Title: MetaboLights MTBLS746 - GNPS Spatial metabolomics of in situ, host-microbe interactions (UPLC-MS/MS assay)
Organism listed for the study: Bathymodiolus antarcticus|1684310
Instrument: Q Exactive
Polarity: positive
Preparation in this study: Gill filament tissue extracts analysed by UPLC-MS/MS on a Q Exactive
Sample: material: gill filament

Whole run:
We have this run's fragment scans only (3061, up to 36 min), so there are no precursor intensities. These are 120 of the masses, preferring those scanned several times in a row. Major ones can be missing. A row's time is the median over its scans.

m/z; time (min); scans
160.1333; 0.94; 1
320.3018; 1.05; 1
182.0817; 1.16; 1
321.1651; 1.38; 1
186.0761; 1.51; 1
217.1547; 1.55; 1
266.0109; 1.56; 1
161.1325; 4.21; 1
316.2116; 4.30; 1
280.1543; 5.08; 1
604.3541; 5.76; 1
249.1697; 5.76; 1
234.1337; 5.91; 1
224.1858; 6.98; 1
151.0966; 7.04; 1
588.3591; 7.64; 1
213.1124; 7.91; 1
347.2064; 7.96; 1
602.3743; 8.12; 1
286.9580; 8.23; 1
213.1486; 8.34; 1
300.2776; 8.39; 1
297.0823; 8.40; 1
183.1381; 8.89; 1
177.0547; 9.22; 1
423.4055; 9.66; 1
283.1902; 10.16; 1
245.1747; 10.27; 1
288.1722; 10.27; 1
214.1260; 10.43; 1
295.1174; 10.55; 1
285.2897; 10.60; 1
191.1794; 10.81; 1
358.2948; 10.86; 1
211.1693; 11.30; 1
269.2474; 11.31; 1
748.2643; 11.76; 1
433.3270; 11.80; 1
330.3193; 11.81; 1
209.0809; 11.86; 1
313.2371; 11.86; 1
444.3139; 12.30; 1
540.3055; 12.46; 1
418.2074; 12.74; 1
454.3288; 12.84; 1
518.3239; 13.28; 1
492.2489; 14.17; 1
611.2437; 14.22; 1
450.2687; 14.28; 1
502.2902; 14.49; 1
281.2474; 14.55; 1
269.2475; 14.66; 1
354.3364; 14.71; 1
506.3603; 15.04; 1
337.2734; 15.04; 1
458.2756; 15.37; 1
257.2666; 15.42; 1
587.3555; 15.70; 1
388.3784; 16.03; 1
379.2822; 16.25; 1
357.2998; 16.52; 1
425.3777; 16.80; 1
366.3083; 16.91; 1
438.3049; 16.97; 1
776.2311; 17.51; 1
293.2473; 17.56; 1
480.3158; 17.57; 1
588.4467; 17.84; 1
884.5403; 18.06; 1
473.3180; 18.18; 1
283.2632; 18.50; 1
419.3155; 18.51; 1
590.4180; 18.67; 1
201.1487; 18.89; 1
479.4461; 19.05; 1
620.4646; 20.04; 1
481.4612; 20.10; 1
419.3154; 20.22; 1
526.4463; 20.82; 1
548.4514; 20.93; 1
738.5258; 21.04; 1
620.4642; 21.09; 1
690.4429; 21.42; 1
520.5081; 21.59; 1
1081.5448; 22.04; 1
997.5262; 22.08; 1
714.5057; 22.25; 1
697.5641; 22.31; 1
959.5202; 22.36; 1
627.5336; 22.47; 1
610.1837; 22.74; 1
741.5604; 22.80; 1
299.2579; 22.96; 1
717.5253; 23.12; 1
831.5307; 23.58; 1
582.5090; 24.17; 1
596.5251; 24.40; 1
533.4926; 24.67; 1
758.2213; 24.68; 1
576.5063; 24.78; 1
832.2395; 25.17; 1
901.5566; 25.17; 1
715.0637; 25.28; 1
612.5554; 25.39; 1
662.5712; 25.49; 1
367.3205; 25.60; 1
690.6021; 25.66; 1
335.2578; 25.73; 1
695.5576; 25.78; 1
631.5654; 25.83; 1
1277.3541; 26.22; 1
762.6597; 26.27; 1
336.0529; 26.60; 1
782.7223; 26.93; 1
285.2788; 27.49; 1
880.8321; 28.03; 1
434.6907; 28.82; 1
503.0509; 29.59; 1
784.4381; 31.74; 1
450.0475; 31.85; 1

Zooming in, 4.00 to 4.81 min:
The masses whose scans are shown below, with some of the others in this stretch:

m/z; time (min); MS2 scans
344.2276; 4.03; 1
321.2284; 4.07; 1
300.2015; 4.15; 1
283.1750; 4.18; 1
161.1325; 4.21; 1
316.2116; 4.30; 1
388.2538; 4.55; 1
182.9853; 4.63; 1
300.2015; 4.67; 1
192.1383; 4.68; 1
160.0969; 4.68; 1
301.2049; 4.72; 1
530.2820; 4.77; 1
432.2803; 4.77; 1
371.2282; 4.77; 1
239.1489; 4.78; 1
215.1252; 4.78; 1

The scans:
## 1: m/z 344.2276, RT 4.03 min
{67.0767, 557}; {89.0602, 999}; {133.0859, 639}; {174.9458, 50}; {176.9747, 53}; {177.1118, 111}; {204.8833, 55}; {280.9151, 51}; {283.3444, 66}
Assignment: By mass alone: 133.0859 C6H13O3+, 89.0602 C4H9O2+. Often a marker: 133.0859 (polyethylene glycol unit), 89.0602 (polyethylene glycol unit); isomers are possible.

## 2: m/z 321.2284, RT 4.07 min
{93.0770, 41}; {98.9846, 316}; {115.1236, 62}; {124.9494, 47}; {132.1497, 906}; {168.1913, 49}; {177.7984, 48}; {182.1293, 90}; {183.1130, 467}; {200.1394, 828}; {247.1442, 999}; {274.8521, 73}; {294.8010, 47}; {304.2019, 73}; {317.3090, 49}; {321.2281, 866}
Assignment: Formula only (level 4): C17H28N4O2, [M+H]+.
Fragment ions: m/z 321.2281 C17H29N4O2+ precursor; m/z 304.2019 C17H26N3O2+ (loss of NH3); m/z 247.1442 C14H19N2O2+ (loss of C3H10N2); m/z 200.1394 C9H18N3O2+; m/z 183.1130 C9H15N2O2+; m/z 182.1293 C9H16N3O+; m/z 132.1497 C6H18N3+; m/z 115.1236 C6H15N2+

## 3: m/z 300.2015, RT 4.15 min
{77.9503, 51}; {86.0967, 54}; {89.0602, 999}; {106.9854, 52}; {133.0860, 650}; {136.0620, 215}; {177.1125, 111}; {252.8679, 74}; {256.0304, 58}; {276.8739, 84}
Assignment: [M+NH4]+ of C12H26O7, probably Hexaethylene glycol, OCCOCCOCCOCCOCCOCCO. (p = 0.89). Class: Organooxygen compounds.
Fragment ions: m/z 133.0860 C6H13O3+ (*CCOCCOCCO); m/z 89.0602 C4H9O2+ (*CCOCCO)
Chance of each structure for C12H26O7 [M+NH4]+: Hexaethylene glycol, OCCOCCOCCOCCOCCOCCO, p=0.89; not listed, p=0.11

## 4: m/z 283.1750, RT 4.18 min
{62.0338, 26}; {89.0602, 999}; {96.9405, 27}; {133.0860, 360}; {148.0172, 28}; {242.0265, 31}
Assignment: Elutes with scan 3, and the two masses fit one molecule, C12H26O7, as [M+NH4]+ there and [M+H]+ here. Tentatively Hexaethylene glycol, OCCOCCOCCOCCOCCOCCO (C12H26O7, [M+H]+). (p = 0.64).
Fragment ions: m/z 133.0860 C6H13O3+; m/z 89.0602 C4H9O2+
Chance of each structure for C12H26O7 [M+H]+: Hexaethylene glycol, OCCOCCOCCOCCOCCOCCO, p=0.64; not listed, p=0.36

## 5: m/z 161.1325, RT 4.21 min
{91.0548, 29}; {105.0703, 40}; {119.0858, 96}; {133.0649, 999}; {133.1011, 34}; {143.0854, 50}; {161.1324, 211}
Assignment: The ion is C12H17+.

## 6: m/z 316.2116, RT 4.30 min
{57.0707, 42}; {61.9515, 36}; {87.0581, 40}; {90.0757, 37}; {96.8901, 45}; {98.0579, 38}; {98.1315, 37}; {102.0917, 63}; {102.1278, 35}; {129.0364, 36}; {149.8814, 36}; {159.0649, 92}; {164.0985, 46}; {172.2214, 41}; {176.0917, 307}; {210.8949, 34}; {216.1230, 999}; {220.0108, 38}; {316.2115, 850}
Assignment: Tentatively COC(=O)CCC(=O)OCCN1C(C)(C)CC(O)CC1(C)C (C16H29NO5, [M+H]+). (p = 0.61).
Fragment ions: m/z 316.2115 C16H30NO5+ precursor; m/z 216.1230 C10H18NO4+; m/z 176.0917 C7H14NO4+; m/z 159.0649 C7H11O4+; m/z 102.0917 C5H12NO+; m/z 57.0707 C4H9+
Chance of each structure for C16H29NO5 [M+H]+: COC(=O)CCC(=O)OCCN1C(C)(C)CC(O)CC1(C)C, p=0.61; C=C(CC(=O)OC)OOCCN1C(C)(C)CC(O)CC1(C)C, p=0.06; COC(=O)CCC(=O)OCCN1C(C)(C)CCC(O)C1(C)C, p=0.03; not listed, p=0.30

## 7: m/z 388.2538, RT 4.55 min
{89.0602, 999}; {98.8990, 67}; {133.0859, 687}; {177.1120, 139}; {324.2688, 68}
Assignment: [M+NH4]+ of C16H34O9: Octaethylene glycol, OCCOCCOCCOCCOCCOCCOCCOCCO, or an isomer much like it. (p = 0.93). Class: Organooxygen compounds.
Fragment ions: m/z 177.1120 C8H17O4+; m/z 133.0859 C6H13O3+; m/z 89.0602 C4H9O2+
Chance of each structure for C16H34O9 [M+NH4]+: Octaethylene glycol, OCCOCCOCCOCCOCCOCCOCCOCCO, p=0.45; not listed, p=0.55

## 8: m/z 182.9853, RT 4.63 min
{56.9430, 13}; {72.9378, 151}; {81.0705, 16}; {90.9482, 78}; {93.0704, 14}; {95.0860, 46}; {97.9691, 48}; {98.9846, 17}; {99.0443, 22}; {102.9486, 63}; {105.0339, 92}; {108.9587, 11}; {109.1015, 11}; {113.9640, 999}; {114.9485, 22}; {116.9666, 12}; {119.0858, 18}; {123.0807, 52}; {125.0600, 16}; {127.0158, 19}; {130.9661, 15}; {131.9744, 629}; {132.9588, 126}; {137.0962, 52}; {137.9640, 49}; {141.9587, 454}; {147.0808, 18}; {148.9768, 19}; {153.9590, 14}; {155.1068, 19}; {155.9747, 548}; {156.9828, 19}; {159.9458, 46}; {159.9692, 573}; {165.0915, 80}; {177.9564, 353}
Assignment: Reads as iron adduct ion (FeC5H7N2O2+). (p = 0.91)

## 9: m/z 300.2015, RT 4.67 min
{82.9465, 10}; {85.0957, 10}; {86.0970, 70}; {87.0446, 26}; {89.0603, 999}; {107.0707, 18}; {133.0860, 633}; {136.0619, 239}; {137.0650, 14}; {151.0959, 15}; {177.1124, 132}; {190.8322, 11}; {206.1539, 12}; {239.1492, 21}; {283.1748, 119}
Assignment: Tentatively Hexaethylene glycol, OCCOCCOCCOCCOCCOCCO (C12H26O7, [M+NH4]+). (p = 0.61). Class: Organooxygen compounds.
Fragment ions: m/z 133.0860 C6H13O3+; m/z 89.0603 C4H9O2+
Chance of each structure for C12H26O7 [M+NH4]+: Hexaethylene glycol, OCCOCCOCCOCCOCCOCCO, p=0.61; not listed, p=0.39

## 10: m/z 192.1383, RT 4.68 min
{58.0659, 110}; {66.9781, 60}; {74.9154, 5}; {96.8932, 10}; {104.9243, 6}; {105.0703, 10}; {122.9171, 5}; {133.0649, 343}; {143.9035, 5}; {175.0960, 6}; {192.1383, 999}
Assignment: The ion is C12H18NO+. (p = 0.91).
Fragment ions: m/z 192.1383 C12H18NO+ precursor; m/z 133.0649 C9H9O+ (loss of C3H9N); m/z 58.0659 C3H8N+

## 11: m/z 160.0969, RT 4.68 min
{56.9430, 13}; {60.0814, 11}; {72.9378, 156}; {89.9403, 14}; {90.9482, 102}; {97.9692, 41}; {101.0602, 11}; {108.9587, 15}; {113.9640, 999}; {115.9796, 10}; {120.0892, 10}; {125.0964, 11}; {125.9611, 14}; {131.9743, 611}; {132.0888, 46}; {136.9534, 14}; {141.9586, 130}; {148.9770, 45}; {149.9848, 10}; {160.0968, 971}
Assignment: Best ion formula, uncertain: C7H14NO3+. This spectrum alone may not be enough to confirm it. Much of the strong signal is not assigned to this ion.

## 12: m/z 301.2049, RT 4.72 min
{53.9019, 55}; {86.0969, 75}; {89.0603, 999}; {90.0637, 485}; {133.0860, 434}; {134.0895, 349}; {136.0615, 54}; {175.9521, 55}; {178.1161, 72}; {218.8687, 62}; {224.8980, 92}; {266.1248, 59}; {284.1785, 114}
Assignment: [M+NH4]+ of C12H26O7, probably Hexaethylene glycol, OCCOCCOCCOCCOCCOCCO. (p = 0.86) Class: Organooxygen compounds. The selected precursor is its M+1 isotope peak.

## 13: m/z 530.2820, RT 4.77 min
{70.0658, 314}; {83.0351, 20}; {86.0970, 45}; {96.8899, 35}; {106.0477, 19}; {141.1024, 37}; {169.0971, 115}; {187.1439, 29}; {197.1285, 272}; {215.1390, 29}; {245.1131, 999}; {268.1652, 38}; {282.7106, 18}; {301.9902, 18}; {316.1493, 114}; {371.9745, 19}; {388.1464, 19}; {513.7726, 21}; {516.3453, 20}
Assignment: By mass alone: 70.0658 C4H8N+. Often a marker: 70.0658 (proline immonium); isomers are possible.

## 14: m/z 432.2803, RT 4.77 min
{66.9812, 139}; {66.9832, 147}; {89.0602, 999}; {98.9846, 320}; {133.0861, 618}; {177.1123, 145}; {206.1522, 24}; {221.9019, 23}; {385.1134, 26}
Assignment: [M+NH4]+ of C18H38O10; probably Nonaethylene glycol, OCCOCCOCCOCCOCCOCCOCCOCCOCCO or a near isomer. (p = 0.89).
Fragment ions: m/z 177.1123 C8H17O4+; m/z 133.0861 C6H13O3+; m/z 89.0602 C4H9O2+
Chance of each structure for C18H38O10 [M+NH4]+: Nonaethylene glycol, OCCOCCOCCOCCOCCOCCOCCOCCOCCO, p=0.42; not listed, p=0.58

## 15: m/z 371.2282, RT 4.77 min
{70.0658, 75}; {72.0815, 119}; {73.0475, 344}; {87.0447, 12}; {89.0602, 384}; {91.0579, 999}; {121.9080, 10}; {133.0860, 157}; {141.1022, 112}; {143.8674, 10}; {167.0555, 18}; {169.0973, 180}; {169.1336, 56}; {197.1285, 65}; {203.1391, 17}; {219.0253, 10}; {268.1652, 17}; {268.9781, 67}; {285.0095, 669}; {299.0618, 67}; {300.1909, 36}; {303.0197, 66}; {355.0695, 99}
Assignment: Reads as siloxane background ion. (p = 0.95)

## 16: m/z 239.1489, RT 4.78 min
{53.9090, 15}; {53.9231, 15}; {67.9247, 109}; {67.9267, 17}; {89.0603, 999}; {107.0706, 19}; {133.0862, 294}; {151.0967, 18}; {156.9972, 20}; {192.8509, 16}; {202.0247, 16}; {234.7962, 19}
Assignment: [M+H]+ of C10H22O6, probably pentaethylene glycol, OCCOCCOCCOCCOCCO. (p = 0.88). Class: Organooxygen compounds.
Fragment ions: m/z 133.0862 C6H13O3+ (*CCOCCOCCO); m/z 89.0603 C4H9O2+ (*CCOCCO)
Chance of each structure for C10H22O6 [M+H]+: pentaethylene glycol, OCCOCCOCCOCCOCCO, p=0.88; not listed, p=0.12

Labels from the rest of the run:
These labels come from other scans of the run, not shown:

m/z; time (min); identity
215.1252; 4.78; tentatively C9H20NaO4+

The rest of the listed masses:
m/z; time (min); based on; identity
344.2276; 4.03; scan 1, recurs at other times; not assigned (perhaps background, or a peak's tail)
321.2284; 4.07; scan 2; probably C17H28N4O2 [M+H]+
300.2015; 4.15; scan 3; likely Hexaethylene glycol, C12H26O7 [M+NH4]+, usually a lab contaminant
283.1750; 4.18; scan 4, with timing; probably [M+H]+ of the molecule that gives 300.2015 (likely Hexaethylene glycol), usually a lab contaminant
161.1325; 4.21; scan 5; probably C12H17+
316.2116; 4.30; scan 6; tentatively COC(=O)CCC(=O)OCCN1C(C)(C)CC(O)CC1(C)C, C16H29NO5 [M+H]+, usually a lab contaminant
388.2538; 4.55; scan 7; Octaethylene glycol or an isomer, C16H34O9 [M+NH4]+, usually a lab contaminant
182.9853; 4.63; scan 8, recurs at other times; probably an iron adduct ion (perhaps background, or a peak's tail)
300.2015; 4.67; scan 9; tentatively Hexaethylene glycol, C12H26O7 [M+NH4]+, usually a lab contaminant
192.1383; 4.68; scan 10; C12H18NO+
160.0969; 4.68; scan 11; tentatively C7H14NO3+ (the spectrum may be mixed)
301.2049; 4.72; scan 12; perhaps an isotope peak of C12H30NO7+
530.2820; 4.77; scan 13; not assigned
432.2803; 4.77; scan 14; likely Nonaethylene glycol or an isomer, C18H38O10 [M+NH4]+, usually a lab contaminant
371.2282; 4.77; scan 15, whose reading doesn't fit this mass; not assigned
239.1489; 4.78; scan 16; likely pentaethylene glycol, C10H22O6 [M+H]+, usually a lab contaminant

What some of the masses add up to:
- At 4.15 min, 2 masses probably come from one molecule, likely Hexaethylene glycol (C12H26O7), usually a lab contaminant: 300.2015 [M+NH4]+ and 283.1750 [M+H]+.